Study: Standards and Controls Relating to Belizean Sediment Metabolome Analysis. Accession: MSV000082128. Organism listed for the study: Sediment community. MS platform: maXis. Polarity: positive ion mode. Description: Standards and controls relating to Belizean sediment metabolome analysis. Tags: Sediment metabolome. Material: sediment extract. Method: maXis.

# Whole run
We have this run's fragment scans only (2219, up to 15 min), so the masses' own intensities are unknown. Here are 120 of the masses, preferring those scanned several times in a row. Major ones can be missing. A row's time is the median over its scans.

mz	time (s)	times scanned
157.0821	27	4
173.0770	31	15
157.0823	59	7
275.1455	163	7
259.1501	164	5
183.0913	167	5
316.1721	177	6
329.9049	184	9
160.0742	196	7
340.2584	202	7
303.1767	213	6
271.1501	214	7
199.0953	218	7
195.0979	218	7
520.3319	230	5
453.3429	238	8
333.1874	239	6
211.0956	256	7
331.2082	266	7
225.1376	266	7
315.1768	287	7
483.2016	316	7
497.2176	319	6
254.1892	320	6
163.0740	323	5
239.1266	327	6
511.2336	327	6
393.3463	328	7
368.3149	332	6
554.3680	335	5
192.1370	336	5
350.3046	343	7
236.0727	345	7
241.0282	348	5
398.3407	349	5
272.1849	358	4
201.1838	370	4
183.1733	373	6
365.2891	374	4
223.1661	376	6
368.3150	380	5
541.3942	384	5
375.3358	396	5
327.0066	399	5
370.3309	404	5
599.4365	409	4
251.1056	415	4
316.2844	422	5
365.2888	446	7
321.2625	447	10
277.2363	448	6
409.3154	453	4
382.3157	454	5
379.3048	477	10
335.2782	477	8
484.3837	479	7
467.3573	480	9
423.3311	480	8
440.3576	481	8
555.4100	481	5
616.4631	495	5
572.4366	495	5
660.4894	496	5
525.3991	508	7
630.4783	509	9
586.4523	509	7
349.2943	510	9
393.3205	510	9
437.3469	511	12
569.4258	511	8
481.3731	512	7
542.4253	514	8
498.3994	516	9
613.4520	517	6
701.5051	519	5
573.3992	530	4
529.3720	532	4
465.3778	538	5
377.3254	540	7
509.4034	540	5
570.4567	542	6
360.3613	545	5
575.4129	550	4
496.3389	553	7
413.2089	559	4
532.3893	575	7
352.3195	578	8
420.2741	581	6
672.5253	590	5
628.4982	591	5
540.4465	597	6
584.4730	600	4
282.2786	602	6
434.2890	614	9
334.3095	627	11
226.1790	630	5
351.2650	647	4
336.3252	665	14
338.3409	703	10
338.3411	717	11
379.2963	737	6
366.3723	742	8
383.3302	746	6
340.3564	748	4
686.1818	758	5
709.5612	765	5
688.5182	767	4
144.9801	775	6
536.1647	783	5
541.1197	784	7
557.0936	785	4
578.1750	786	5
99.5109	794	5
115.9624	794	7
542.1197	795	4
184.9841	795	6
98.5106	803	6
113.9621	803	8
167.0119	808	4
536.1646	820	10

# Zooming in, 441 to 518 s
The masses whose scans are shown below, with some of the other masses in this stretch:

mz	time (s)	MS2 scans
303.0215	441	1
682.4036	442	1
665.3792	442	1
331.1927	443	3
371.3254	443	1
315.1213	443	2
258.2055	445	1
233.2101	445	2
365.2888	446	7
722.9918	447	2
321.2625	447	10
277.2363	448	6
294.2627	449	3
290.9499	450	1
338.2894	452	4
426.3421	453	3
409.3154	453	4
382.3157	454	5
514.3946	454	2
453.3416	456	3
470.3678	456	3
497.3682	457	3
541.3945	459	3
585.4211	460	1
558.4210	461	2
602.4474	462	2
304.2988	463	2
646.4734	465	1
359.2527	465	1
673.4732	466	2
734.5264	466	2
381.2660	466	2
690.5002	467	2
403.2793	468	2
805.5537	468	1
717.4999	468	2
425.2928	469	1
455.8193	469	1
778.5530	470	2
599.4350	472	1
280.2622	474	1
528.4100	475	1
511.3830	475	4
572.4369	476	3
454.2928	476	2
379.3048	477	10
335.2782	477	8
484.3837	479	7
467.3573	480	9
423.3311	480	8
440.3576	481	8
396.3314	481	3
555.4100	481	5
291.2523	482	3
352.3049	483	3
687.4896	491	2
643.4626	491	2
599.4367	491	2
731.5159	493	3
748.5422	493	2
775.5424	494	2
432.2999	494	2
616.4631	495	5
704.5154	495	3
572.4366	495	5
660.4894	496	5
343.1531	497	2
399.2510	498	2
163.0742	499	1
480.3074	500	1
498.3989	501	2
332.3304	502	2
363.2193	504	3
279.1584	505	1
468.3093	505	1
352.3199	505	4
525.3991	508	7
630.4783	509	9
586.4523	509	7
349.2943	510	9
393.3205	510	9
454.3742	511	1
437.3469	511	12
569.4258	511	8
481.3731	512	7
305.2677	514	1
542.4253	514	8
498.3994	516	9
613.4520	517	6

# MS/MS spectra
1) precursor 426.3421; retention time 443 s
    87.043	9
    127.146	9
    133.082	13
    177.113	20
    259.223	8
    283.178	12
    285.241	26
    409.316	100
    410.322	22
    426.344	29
Tentative composition C21H48NO7+. Another ion of the same compound would help confirm this.

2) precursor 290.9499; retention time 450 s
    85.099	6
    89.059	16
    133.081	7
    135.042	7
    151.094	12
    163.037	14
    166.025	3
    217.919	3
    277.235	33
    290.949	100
Fragments with one fitting formula: 89.059 C4H9O2+. Often a marker: 89.059 (polyethylene glycol unit); isomers are possible.

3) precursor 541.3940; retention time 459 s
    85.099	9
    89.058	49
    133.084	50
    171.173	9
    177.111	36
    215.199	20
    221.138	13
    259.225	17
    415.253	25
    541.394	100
The ion is C27H57O10+. Another ion of the same compound would help confirm this. (p = 0.96).
Assigned peaks: 541.394 precursor | 415.253 C18H39O10+ loss of C9H18 | 259.225 C15H31O3+ | 221.138 C10H21O5+ | 215.199 C13H27O2+ | 177.111 C8H17O4+ | 171.173 C11H23O+ | 133.084 C6H13O3+

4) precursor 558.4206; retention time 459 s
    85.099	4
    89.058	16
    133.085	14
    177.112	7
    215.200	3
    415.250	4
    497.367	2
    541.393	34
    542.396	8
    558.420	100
Tentatively CCCCCCCCCOCCOCCOCCOCCOCCOCCOCCOCCOCCO (C27H56O10, [M+NH4]+). (p = 0.53).
Possible structures for C27H56O10 [M+NH4]+ (probability): CCCCCCCCCOCCOCCOCCOCCOCCOCCOCCOCCOCCO: 53% | something else: 47%
Assigned peaks: 558.420 precursor | 541.393 C27H57O10+ loss of NH3 | 497.367 C25H53O9+ loss of C2H7NO | 415.250 C18H39O10+ loss of C9H21N | 215.200 C13H27O2+ | 177.112 C8H17O4+ | 133.085 C6H13O3+ | 89.058 C4H9O2+

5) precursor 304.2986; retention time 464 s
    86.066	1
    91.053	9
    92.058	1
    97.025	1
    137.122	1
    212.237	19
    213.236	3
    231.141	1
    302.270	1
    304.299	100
Tentative composition C21H38N+. This spectrum alone may not be enough to confirm it.

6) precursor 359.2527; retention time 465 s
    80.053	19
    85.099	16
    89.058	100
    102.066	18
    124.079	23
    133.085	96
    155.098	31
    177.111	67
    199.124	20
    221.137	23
Fragments with one fitting formula: 102.066 C3H8N3O+.

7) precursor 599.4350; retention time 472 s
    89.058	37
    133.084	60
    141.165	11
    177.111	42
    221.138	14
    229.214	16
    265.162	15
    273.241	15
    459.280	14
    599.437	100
Ranked ion formulas (unconfirmed): C30H63O11+ 0.79. The first would be C30H62O11 as [M+H]+. If C30H63O11+: fragments: 273.241 C16H33O3+, 265.162 C12H25O6+, 229.214 C14H29O2+, 221.138 C10H21O5+, 177.111 C8H17O4+, 133.084 C6H13O3+, 89.058 C4H9O2+.

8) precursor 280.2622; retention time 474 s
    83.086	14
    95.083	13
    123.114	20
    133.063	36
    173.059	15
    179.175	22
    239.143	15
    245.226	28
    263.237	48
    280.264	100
Fragments with one fitting formula: 83.086 C6H11+.

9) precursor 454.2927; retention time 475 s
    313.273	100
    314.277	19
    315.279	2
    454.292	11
Fragments are those of a lysophosphatidylethanolamine. Mass fits LPE 16:0, C21H44NO7P, as [M+H]+.
Assigned peaks: 454.292 precursor | 313.273 C19H37O3+ loss of C2H8NO4P

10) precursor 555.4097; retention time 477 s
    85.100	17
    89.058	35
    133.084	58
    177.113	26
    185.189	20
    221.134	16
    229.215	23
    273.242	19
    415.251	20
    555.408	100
C28H59O10+; most likely C28H58O10 as [M+H]+. No structure assigned. (p = 0.94). Class: Organooxygen compounds.
Possible structures for C28H58O10 [M+H]+ (probability): CCCCCCCCCCOCCOCCOCCOCCOCCOCCOCCOCCOCCO: 27% | something else: 73%
Assigned peaks: 555.408 precursor | 415.251 C18H39O10+ loss of C10H20 | 273.242 C16H33O3+ | 229.215 C14H29O2+ | 185.189 C12H25O+ | 133.084 C6H13O3+ | 89.058 C4H9O2+ | 85.100 C6H13+

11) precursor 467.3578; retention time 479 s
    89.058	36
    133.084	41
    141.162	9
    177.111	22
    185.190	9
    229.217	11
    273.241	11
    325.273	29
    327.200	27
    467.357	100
C24H51O8+; most likely C24H50O8 as [M+H]+. No structure assigned. (p = 0.97).
Possible structures for C24H50O8 [M+H]+ (probability): CCCCCCCCCCOCCOCCOCCOCCOCCOCCOCCO: 23% | something else: 77%
Assigned peaks: 467.357 precursor | 327.200 C14H31O8+ loss of C10H20 | 273.241 C16H33O3+ loss of C8H18O5 | 185.190 C12H25O+ | 177.111 C8H17O4+ | 141.162 C10H21+ | 133.084 C6H13O3+ | 89.058 C4H9O2+

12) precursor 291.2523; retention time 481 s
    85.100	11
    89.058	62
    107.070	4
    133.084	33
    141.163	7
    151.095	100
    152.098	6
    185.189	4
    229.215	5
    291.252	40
C16H35O4+; most likely C16H34O4 as [M+H]+. No structure assigned. (p = 0.96).
Assigned peaks: 291.252 precursor | 229.215 C14H29O2+ loss of C2H6O2 | 185.189 C12H25O+ loss of C4H10O3 | 151.095 C6H15O4+ loss of C10H20 | 141.163 C10H21+ loss of C6H14O4 | 107.070 C4H11O3+ loss of C12H24O | 85.100 C6H13+

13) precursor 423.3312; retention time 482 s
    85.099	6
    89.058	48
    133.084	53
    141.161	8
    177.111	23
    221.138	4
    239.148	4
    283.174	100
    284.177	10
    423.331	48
C22H47O7+; most likely C22H46O7 as [M+H]+. No structure assigned. (p = 0.97).
Possible structures for C22H46O7 [M+H]+ (probability): CCCCCCCCCCOCCOCCOCCOCCOCCOCCO: 47% | CC(C)CCCCCCCOCCOCCOCCOCCOCCOCCO: 4% | CCCCCC(CCC)COCCOCCOCCOCCOCCOCCO: 4% | something else: 45%
Assigned peaks: 423.331 precursor | 283.174 C12H27O7+ loss of C10H20 | 239.148 C10H23O6+ loss of C12H24O | 177.111 C8H17O4+ | 133.084 C6H13O3+

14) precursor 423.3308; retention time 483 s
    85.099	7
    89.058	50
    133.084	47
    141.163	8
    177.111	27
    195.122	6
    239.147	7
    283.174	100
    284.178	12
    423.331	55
C22H47O7+; most likely C22H46O7 as [M+H]+. No structure assigned. (p = 0.98). Class: Organooxygen compounds.
Possible structures for C22H46O7 [M+H]+ (probability): CCCCCCCCCCOCCOCCOCCOCCOCCOCCO: 47% | CC(C)CCCCCCCOCCOCCOCCOCCOCCOCCO: 4% | CCCCCC(CCC)COCCOCCOCCOCCOCCOCCO: 4% | something else: 45%
Assigned peaks: 423.331 precursor | 283.174 C12H27O7+ loss of C10H20 | 239.147 C10H23O6+ loss of C12H24O | 195.122 C8H19O5+ | 177.111 C8H17O4+ | 141.163 C10H21+ | 133.084 C6H13O3+

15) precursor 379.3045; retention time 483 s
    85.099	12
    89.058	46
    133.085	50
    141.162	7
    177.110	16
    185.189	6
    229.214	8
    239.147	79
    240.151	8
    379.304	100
C20H43O6+; most likely C20H42O6 as [M+H]+. No structure assigned. (p = 0.97).
Possible structures for C20H42O6 [M+H]+ (probability): 2-[2-[2-[2-(2-decoxyethoxy)ethoxy]ethoxy]ethoxy]ethanol, CCCCCCCCCCOCCOCCOCCOCCOCCO: 43% | CCCCCCCCC(C)OCCOCCOCCOCCOCCO: 17% | CCCCCCC(C)CCOCCOCCOCCOCCOCCO: 4% | something else: 36%
Assigned peaks: 379.304 precursor | 239.147 C10H23O6+ loss of C10H20 | 229.214 C14H29O2+ loss of C6H14O4 | 185.189 C12H25O+ loss of C8H18O5 | 177.110 C8H17O4+ | 141.162 C10H21+ | 133.085 C6H13O3+

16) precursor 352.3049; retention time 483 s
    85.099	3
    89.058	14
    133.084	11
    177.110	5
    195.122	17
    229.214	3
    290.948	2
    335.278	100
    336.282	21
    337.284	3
The ion is C18H42NO5+. Another ion of the same compound would help confirm this. (p = 0.96).
Assigned peaks: 335.278 C18H39O5+ loss of NH3 | 195.122 C8H19O5+ loss of C10H23N

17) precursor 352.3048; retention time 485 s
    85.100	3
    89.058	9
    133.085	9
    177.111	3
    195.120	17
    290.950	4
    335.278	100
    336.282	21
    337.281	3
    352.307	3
The ion is C18H42NO5+. Another ion of the same compound would help confirm this. (p = 0.96).
Assigned peaks: 352.307 precursor | 335.278 C18H39O5+ loss of NH3

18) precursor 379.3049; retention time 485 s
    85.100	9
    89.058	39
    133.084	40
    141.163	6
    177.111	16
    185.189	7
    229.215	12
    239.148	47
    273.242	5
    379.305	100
C20H43O6+; most likely C20H42O6 as [M+H]+. No structure assigned. (p = 0.96).
Possible structures for C20H42O6 [M+H]+ (probability): 2-[2-[2-[2-(2-decoxyethoxy)ethoxy]ethoxy]ethoxy]ethanol, CCCCCCCCCCOCCOCCOCCOCCOCCO: 43% | CCCCCCCCC(C)OCCOCCOCCOCCOCCO: 17% | CCCCCCC(C)CCOCCOCCOCCOCCOCCO: 4% | something else: 36%
Assigned peaks: 379.305 precursor | 239.148 C10H23O6+ loss of C10H20 | 229.215 C14H29O2+ loss of C6H14O4 | 185.189 C12H25O+ loss of C8H18O5 | 177.111 C8H17O4+ | 141.163 C10H21+ | 133.084 C6H13O3+ | 89.058 C4H9O2+ | 85.100 C6H13+

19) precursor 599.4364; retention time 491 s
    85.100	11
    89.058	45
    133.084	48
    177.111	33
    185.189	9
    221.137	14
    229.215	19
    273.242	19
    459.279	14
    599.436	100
C30H63O11+; most likely C30H62O11 as [M+H]+. No structure assigned. (p = 0.97).
Possible structures for C30H62O11 [M+H]+ (probability): CCCCCCCCCCOCCOCCOCCOCCOCCOCCOCCOCCOCCOCCO: 43% | something else: 57%
Assigned peaks: 599.436 precursor | 229.215 C14H29O2+ | 221.137 C10H21O5+ | 185.189 C12H25O+ | 177.111 C8H17O4+ | 133.084 C6H13O3+ | 85.100 C6H13+

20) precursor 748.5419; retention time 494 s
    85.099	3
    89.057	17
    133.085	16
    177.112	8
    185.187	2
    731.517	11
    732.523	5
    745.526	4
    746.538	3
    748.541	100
Fragments with one fitting formula: 133.085 C6H13O3+. Often a marker: 133.085 (polyethylene glycol unit); isomers are possible.

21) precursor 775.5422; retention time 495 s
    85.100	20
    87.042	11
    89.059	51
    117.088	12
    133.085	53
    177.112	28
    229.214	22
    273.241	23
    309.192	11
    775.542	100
Fragments with one fitting formula: 133.085 C6H13O3+, 89.059 C4H9O2+, 85.100 C6H13+. Often a marker: 133.085 (polyethylene glycol unit), 89.059 (polyethylene glycol unit); isomers are possible.

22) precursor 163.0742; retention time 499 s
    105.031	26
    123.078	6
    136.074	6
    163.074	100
The ion is C10H11O2+. May be an in-source fragment.

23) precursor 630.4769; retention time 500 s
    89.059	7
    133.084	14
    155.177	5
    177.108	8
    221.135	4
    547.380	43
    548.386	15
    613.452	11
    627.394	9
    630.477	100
Tentative composition C31H68NO11+.

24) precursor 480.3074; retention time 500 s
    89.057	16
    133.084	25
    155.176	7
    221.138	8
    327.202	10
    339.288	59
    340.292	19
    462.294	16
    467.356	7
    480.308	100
Fragments are those of a lysophosphatidylethanolamine. Mass fits LPE 18:1, C23H46NO7P, as [M+H]+. Double-bond position and branching are not determined.
Assigned peaks: 480.308 precursor | 462.294 C23H45NO6P+ loss of H2O | 339.288 C21H39O3+ loss of C2H8NO4P | 133.084 C6H13O3+

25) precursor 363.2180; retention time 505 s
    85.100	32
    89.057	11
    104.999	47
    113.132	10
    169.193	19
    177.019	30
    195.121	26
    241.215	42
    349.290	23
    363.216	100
C18H35O5S+; most likely C18H34O5S as [M+H]+. No structure assigned. (p = 0.80).
Assigned peaks: 363.216 precursor | 241.215 C15H29O2+ loss of C3H6O3S | 195.121 C8H19O5+ loss of C10H16S | 169.193 C12H25+ loss of C6H10O5S | 113.132 C8H17+ | 104.999 C3H5O2S+ | 85.100 C6H13+

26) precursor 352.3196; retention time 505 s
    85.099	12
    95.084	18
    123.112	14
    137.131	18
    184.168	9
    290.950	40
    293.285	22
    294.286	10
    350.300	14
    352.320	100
Tentative composition C22H42NO2+.

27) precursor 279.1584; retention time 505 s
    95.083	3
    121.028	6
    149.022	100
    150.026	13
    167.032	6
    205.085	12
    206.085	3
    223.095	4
C16H23O4+; most likely C16H22O4 as [M+H]+. No structure assigned. (p = 0.86).
Possible structures for C16H22O4 [M+H]+ (probability): Dibutyl phthalate, CCCCOC(=O)c1ccccc1C(=O)OCCCC: 12% | Diisobutyl phthalate, CC(C)COC(=O)c1ccccc1C(=O)OCC(C)C: 5% | Octyl hydrogen phthalate, CCCCCCCCOC(=O)c1ccccc1C(=O)O: 3% | something else: 80%
Assigned peaks: 223.095 C12H15O4+ loss of C4H8 | 205.085 C12H13O3+ loss of C4H10O | 167.032 C8H7O4+ loss of C8H16 | 149.022 C8H5O3+ loss of C8H18O | 121.028 C7H5O2+ loss of C9H18O2

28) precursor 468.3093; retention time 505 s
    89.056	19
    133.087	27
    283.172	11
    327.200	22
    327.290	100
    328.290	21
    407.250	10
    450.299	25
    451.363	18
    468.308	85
Tentative composition C22H47NO7P+.

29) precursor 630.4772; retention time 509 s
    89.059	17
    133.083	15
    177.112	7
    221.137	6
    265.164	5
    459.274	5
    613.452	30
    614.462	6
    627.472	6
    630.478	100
The ion is C31H68NO11+. This scan alone may not settle the call.

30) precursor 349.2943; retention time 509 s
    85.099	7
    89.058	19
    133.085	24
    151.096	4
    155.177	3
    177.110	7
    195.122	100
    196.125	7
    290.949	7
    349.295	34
C19H41O5+; most likely C19H40O5 as [M+H]+. No structure assigned. (p = 0.97). Class: Organooxygen compounds.
Possible structures for C19H40O5 [M+H]+ (probability): 2-[2-[2-(2-undecoxyethoxy)ethoxy]ethoxy]ethanol, CCCCCCCCCCCOCCOCCOCCOCCO: 7% | 2-[2-[2-(2-undecan-2-yloxyethoxy)ethoxy]ethoxy]ethanol, CCCCCCCCCC(C)OCCOCCOCCOCCO: 6% | something else: 87%
Assigned peaks: 349.295 precursor | 195.122 C8H19O5+ loss of C11H22 | 151.096 C6H15O4+ loss of C13H26O

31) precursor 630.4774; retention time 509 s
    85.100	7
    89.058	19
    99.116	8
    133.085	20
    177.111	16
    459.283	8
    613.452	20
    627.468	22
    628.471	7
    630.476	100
C31H68NO11+; most likely C31H64O11 as [M+NH4]+. No structure assigned.

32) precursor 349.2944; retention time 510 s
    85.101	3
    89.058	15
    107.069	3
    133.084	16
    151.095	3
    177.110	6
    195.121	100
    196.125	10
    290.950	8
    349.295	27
C19H41O5+; most likely C19H40O5 as [M+H]+. No structure assigned. (p = 0.98).
Possible structures for C19H40O5 [M+H]+ (probability): 2-[2-[2-(2-undecoxyethoxy)ethoxy]ethoxy]ethanol, CCCCCCCCCCCOCCOCCOCCOCCO: 7% | 2-[2-[2-(2-undecan-2-yloxyethoxy)ethoxy]ethoxy]ethanol, CCCCCCCCCC(C)OCCOCCOCCOCCO: 6% | something else: 87%
Assigned peaks: 349.295 precursor | 195.121 C8H19O5+ loss of C11H22

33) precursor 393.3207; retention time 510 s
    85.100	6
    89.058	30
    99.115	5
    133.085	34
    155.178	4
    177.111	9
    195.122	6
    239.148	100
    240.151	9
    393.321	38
C21H45O6+; most likely C21H44O6 as [M+H]+. No structure assigned. (p = 0.98).
Possible structures for C21H44O6 [M+H]+ (probability): 2-[2-[2-[2-(2-undecoxyethoxy)ethoxy]ethoxy]ethoxy]ethanol, CCCCCCCCCCCOCCOCCOCCOCCOCCO: 18% | CCCCCCCCCC(C)OCCOCCOCCOCCOCCO: 12% | something else: 70%
Assigned peaks: 393.321 precursor | 239.148 C10H23O6+ loss of C11H22 | 195.122 C8H19O5+ loss of C13H26O | 155.178 C11H23+ | 99.115 C7H15+ | 85.100 C6H13+

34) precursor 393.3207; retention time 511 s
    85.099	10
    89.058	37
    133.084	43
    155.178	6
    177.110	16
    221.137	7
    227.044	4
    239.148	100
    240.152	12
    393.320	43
C21H45O6+; most likely C21H44O6 as [M+H]+. No structure assigned. This scan alone may not settle the call. (p = 0.80).
Possible structures for C21H44O6 [M+H]+ (probability): 2-[2-[2-[2-(2-undecoxyethoxy)ethoxy]ethoxy]ethoxy]ethanol, CCCCCCCCCCCOCCOCCOCCOCCOCCO: 30% | CCCCCCCC(C)CCOCCOCCOCCOCCOCCO: 7% | CCCCCCCCC(C)COCCOCCOCCOCCOCCO: 3% | CCCCCCCC(CC)COCCOCCOCCOCCOCCO: 3% | something else: 57%
Assigned peaks: 393.320 precursor | 239.148 C10H23O6+ loss of C11H22 | 155.178 C11H23+

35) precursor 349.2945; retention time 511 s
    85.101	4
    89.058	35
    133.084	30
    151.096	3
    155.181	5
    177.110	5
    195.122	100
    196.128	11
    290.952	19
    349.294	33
C19H41O5+; most likely C19H40O5 as [M+H]+. No structure assigned. This scan alone may not settle the call. (p = 0.92).
Assigned peaks: 349.294 precursor | 195.122 C8H19O5+ loss of C11H22 | 85.101 C6H13+

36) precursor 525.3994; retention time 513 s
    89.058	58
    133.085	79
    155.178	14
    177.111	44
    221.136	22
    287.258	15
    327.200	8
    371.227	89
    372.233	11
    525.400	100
Fragments with one fitting formula: 155.178 C11H23+, 133.085 C6H13O3+. Often a marker: 133.085 (polyethylene glycol unit); isomers are possible.

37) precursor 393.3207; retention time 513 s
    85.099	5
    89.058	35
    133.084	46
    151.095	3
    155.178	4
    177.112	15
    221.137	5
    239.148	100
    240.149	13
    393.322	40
C21H45O6+; most likely C21H44O6 as [M+H]+. No structure assigned. (p = 0.97). Class: Organooxygen compounds.
Possible structures for C21H44O6 [M+H]+ (probability): 2-[2-[2-[2-(2-undecoxyethoxy)ethoxy]ethoxy]ethoxy]ethanol, CCCCCCCCCCCOCCOCCOCCOCCOCCO: 18% | CCCCCCCCCC(C)OCCOCCOCCOCCOCCO: 12% | something else: 70%
Assigned peaks: 393.322 precursor | 239.148 C10H23O6+ loss of C11H22 | 155.178 C11H23+

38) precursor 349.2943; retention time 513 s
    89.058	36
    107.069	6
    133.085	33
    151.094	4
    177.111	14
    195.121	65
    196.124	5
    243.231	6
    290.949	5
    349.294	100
C19H41O5+; most likely C19H40O5 as [M+H]+. No structure assigned. (p = 0.95).
Assigned peaks: 349.294 precursor | 243.231 C15H31O2+ loss of C4H10O3 | 195.121 C8H19O5+ loss of C11H22 | 107.069 C4H11O3+

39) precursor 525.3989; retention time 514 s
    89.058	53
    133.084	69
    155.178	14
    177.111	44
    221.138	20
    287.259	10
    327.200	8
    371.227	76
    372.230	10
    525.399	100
Tentative composition C27H57O9+. Another ion of the same compound would help confirm this.

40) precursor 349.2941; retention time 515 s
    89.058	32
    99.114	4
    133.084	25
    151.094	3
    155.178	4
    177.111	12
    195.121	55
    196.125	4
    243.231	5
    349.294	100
C19H41O5+; most likely C19H40O5 as [M+H]+. No structure assigned. (p = 0.96).
Assigned peaks: 349.294 precursor | 243.231 C15H31O2+ loss of C4H10O3 | 195.121 C8H19O5+ loss of C11H22 | 155.178 C11H23+ loss of C8H18O5 | 151.094 C6H15O4+ loss of C13H26O

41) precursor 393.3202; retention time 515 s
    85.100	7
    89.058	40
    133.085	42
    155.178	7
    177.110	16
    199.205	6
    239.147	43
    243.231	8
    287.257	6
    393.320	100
C21H45O6+; most likely C21H44O6 as [M+H]+. No structure assigned. (p = 0.94). Class: Organooxygen compounds.
Possible structures for C21H44O6 [M+H]+ (probability): 2-[2-[2-[2-(2-undecoxyethoxy)ethoxy]ethoxy]ethoxy]ethanol, CCCCCCCCCCCOCCOCCOCCOCCOCCO: 18% | CCCCCCCCCC(C)OCCOCCOCCOCCOCCO: 12% | something else: 70%
Assigned peaks: 393.320 precursor | 287.257 C17H35O3+ loss of C4H10O3 | 243.231 C15H31O2+ loss of C6H14O4 | 239.147 C10H23O6+ loss of C11H22 | 199.205 C13H27O+ loss of C8H18O5 | 155.178 C11H23+ | 85.100 C6H13+

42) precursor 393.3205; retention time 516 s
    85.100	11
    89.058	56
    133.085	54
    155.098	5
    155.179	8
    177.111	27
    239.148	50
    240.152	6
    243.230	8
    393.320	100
C21H45O6+; most likely C21H44O6 as [M+H]+. No structure assigned. (p = 0.94). Class: Organooxygen compounds.
Possible structures for C21H44O6 [M+H]+ (probability): 2-[2-[2-[2-(2-undecoxyethoxy)ethoxy]ethoxy]ethoxy]ethanol, CCCCCCCCCCCOCCOCCOCCOCCOCCO: 18% | CCCCCCCCCC(C)OCCOCCOCCOCCOCCO: 12% | something else: 70%
Assigned peaks: 393.320 precursor | 243.230 C15H31O2+ loss of C6H14O4 | 239.148 C10H23O6+ loss of C11H22 | 85.100 C6H13+

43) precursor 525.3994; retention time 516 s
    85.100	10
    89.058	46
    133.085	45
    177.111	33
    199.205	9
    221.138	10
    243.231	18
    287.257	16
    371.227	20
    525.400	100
Fragments with one fitting formula: 85.100 C6H13+.

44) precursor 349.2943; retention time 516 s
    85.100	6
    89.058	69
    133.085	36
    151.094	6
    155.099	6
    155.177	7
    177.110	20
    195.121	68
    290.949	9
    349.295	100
Fragments with one fitting formula: 133.085 C6H13O3+, 85.100 C6H13+. Often a marker: 133.085 (polyethylene glycol unit); isomers are possible.

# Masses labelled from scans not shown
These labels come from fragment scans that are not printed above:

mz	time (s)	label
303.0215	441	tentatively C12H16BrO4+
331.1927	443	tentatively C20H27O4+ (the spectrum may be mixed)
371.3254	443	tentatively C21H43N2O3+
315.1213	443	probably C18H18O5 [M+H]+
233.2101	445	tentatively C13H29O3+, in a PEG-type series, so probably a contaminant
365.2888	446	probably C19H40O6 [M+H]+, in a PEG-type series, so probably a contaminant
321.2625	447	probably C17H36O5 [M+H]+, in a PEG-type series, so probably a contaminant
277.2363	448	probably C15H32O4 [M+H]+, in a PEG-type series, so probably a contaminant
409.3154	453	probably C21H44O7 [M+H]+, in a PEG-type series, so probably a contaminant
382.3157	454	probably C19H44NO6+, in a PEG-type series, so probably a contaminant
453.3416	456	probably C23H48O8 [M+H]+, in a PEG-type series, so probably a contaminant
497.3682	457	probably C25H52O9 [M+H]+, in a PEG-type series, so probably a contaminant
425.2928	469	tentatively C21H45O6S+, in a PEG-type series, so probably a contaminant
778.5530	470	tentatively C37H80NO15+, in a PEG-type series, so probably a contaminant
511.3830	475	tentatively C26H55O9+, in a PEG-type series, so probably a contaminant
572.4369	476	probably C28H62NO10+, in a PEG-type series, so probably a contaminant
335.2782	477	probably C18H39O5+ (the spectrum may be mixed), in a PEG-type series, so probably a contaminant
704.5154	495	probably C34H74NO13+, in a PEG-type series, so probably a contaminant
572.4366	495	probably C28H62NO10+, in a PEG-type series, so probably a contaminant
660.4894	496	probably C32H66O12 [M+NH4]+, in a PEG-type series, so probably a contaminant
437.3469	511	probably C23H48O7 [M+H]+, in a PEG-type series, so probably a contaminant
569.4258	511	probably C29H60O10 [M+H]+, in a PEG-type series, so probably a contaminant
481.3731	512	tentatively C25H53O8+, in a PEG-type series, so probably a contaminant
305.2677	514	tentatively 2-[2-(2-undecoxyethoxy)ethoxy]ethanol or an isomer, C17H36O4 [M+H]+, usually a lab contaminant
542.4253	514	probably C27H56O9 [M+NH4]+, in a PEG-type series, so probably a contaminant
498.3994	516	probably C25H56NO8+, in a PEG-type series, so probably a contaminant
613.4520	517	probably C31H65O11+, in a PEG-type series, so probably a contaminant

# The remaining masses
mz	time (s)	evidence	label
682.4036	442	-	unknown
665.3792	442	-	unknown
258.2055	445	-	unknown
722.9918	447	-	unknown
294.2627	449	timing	probably [M+NH4]+ of the molecule that gives 277.2363 (C15H32O4), in a PEG-type series, so probably a contaminant
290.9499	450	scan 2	unknown
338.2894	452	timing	probably [M+NH4]+ of the molecule that gives 321.2625 (C17H36O5), in a PEG-type series, so probably a contaminant
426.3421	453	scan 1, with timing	probably [M+NH4]+ of the molecule that gives 409.3154 (C21H44O7), in a PEG-type series, so probably a contaminant
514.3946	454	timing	probably [M+NH4]+ of the molecule that gives 497.3682 (C25H52O9), in a PEG-type series, so probably a contaminant
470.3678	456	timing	probably [M+NH4]+ of the molecule that gives 453.3416 (C23H48O8), in a PEG-type series, so probably a contaminant
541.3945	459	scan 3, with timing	probably [M+H]+ of the molecule that gives 558.4210 (tentatively CCCCCCCCCOCCOCCOCCOCCOCCOCCOCCOCCOCCO), usually a lab contaminant
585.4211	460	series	likely an ethoxylated polymer, one of a series with steps of C2H4O
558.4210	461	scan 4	tentatively CCCCCCCCCOCCOCCOCCOCCOCCOCCOCCOCCOCCO, C27H56O10 [M+NH4]+, usually a lab contaminant
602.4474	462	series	likely an ethoxylated polymer, one of a series with steps of C2H4O
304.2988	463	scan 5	tentatively C21H38N+
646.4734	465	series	likely an ethoxylated polymer, one of a series with steps of C2H4O
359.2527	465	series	likely an ethoxylated polymer, one of a series with steps of C2H4O
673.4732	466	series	likely an ethoxylated polymer, one of a series with steps of C2H4O
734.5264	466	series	likely an ethoxylated polymer, one of a series with steps of C2H4O
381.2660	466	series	likely an ethoxylated polymer, one of a series with steps of C2H4O
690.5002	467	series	likely an ethoxylated polymer, one of a series with steps of C2H4O
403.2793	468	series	likely an ethoxylated polymer, one of a series with steps of C2H4O
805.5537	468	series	likely an ethoxylated polymer, one of a series with steps of C2H4O
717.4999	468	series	likely an ethoxylated polymer, one of a series with steps of C2H4O
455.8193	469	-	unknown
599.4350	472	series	likely an ethoxylated polymer, one of a series with steps of C2H4O
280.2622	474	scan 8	unknown
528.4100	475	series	likely an ethoxylated polymer, one of a series with steps of C2H4O
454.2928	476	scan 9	LPE 16:0, C21H44NO7P [M+H]+
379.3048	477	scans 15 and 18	probably C20H42O6 [M+H]+, in a PEG-type series, so probably a contaminant
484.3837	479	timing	probably [M+NH4]+ of the molecule that gives 467.3573 (C24H50O8), in a PEG-type series, so probably a contaminant
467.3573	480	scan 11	probably C24H50O8 [M+H]+, in a PEG-type series, so probably a contaminant
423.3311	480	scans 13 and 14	probably C22H46O7 [M+H]+, in a PEG-type series, so probably a contaminant
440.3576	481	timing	probably [M+NH4]+ of the molecule that gives 423.3311 (C22H46O7), in a PEG-type series, so probably a contaminant
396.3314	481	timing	probably [M+NH4]+ of the molecule that gives 379.3048 (C20H42O6), in a PEG-type series, so probably a contaminant
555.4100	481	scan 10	probably C28H58O10 [M+H]+, in a PEG-type series, so probably a contaminant
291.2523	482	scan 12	probably C16H34O4 [M+H]+, in a PEG-type series, so probably a contaminant
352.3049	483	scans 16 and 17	probably C18H42NO5+, in a PEG-type series, so probably a contaminant
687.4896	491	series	likely an ethoxylated polymer, one of a series with steps of C2H4O
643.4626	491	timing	probably [M+H]+ of the molecule that gives 660.4894 (C32H66O12), in a PEG-type series, so probably a contaminant
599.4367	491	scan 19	probably C30H62O11 [M+H]+, in a PEG-type series, so probably a contaminant
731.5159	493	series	likely an ethoxylated polymer, one of a series with steps of C2H4O
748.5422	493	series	likely an ethoxylated polymer, one of a series with steps of C2H4O
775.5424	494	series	likely an ethoxylated polymer, one of a series with steps of C2H4O
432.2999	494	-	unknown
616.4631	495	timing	probably [M+NH4]+ of the molecule that gives 599.4367 (C30H62O11), in a PEG-type series, so probably a contaminant
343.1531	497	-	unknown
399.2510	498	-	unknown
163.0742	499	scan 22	probably C10H11O2+
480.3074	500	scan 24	LPE 18:1, C23H46NO7P [M+H]+
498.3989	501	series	likely an ethoxylated polymer, one of a series with steps of C2H4O
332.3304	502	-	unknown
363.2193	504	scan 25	probably C18H34O5S [M+H]+
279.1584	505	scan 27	probably C16H22O4 [M+H]+
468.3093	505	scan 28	tentatively C22H47NO7P+
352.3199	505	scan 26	tentatively C22H42NO2+
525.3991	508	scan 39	tentatively C27H57O9+, in a PEG-type series, so probably a contaminant
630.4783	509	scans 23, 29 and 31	probably C31H64O11 [M+NH4]+, in a PEG-type series, so probably a contaminant
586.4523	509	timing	probably [M+NH4]+ of the molecule that gives 569.4258 (C29H60O10), in a PEG-type series, so probably a contaminant
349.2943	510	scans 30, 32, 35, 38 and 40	probably C19H40O5 [M+H]+, in a PEG-type series, so probably a contaminant
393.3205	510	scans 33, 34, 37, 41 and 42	probably C21H44O6 [M+H]+, in a PEG-type series, so probably a contaminant
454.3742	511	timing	probably [M+NH4]+ of the molecule that gives 437.3469 (C23H48O7), in a PEG-type series, so probably a contaminant

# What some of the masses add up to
- At 447 s, 2 masses probably come from one molecule, C17H36O5, in a PEG-type series, so probably a contaminant: 321.2625 [M+H]+ and 338.2894 [M+NH4]+.
- At 448 s, 2 masses probably come from one molecule, C15H32O4, in a PEG-type series, so probably a contaminant: 277.2363 [M+H]+ and 294.2627 [M+NH4]+.
- At 453 s, 2 masses probably come from one molecule, C21H44O7, in a PEG-type series, so probably a contaminant: 409.3154 [M+H]+ and 426.3421 [M+NH4]+.
- At 456 s, 2 masses probably come from one molecule, C23H48O8, in a PEG-type series, so probably a contaminant: 453.3416 [M+H]+ and 470.3678 [M+NH4]+.
- At 457 s, 2 masses probably come from one molecule, C25H52O9, in a PEG-type series, so probably a contaminant: 497.3682 [M+H]+ and 514.3946 [M+NH4]+.
- At 461 s, 2 masses probably come from one molecule, tentatively CCCCCCCCCOCCOCCOCCOCCOCCOCCOCCOCCOCCO (C27H56O10), usually a lab contaminant: 558.4210 [M+NH4]+ and 541.3945 [M+H]+.
- At 477 s, 2 masses probably come from one molecule, C20H42O6, in a PEG-type series, so probably a contaminant: 379.3048 [M+H]+ and 396.3314 [M+NH4]+.
- At 480 s, 2 masses probably come from one molecule, C24H50O8, in a PEG-type series, so probably a contaminant: 467.3573 [M+H]+ and 484.3837 [M+NH4]+.
- At 480 s, 2 masses probably come from one molecule, C22H46O7, in a PEG-type series, so probably a contaminant: 423.3311 [M+H]+ and 440.3576 [M+NH4]+.
- At 491 s, 2 masses probably come from one molecule, C30H62O11, in a PEG-type series, so probably a contaminant: 599.4367 [M+H]+ and 616.4631 [M+NH4]+.
- At 496 s, 2 masses probably come from one molecule, C32H66O12, in a PEG-type series, so probably a contaminant: 660.4894 [M+NH4]+ and 643.4626 [M+H]+.
- At 511 s, 2 masses probably come from one molecule, C23H48O7, in a PEG-type series, so probably a contaminant: 437.3469 [M+H]+ and 454.3742 [M+NH4]+.
- At 511 s, 2 masses probably come from one molecule, C29H60O10, in a PEG-type series, so probably a contaminant: 569.4258 [M+H]+ and 586.4523 [M+NH4]+.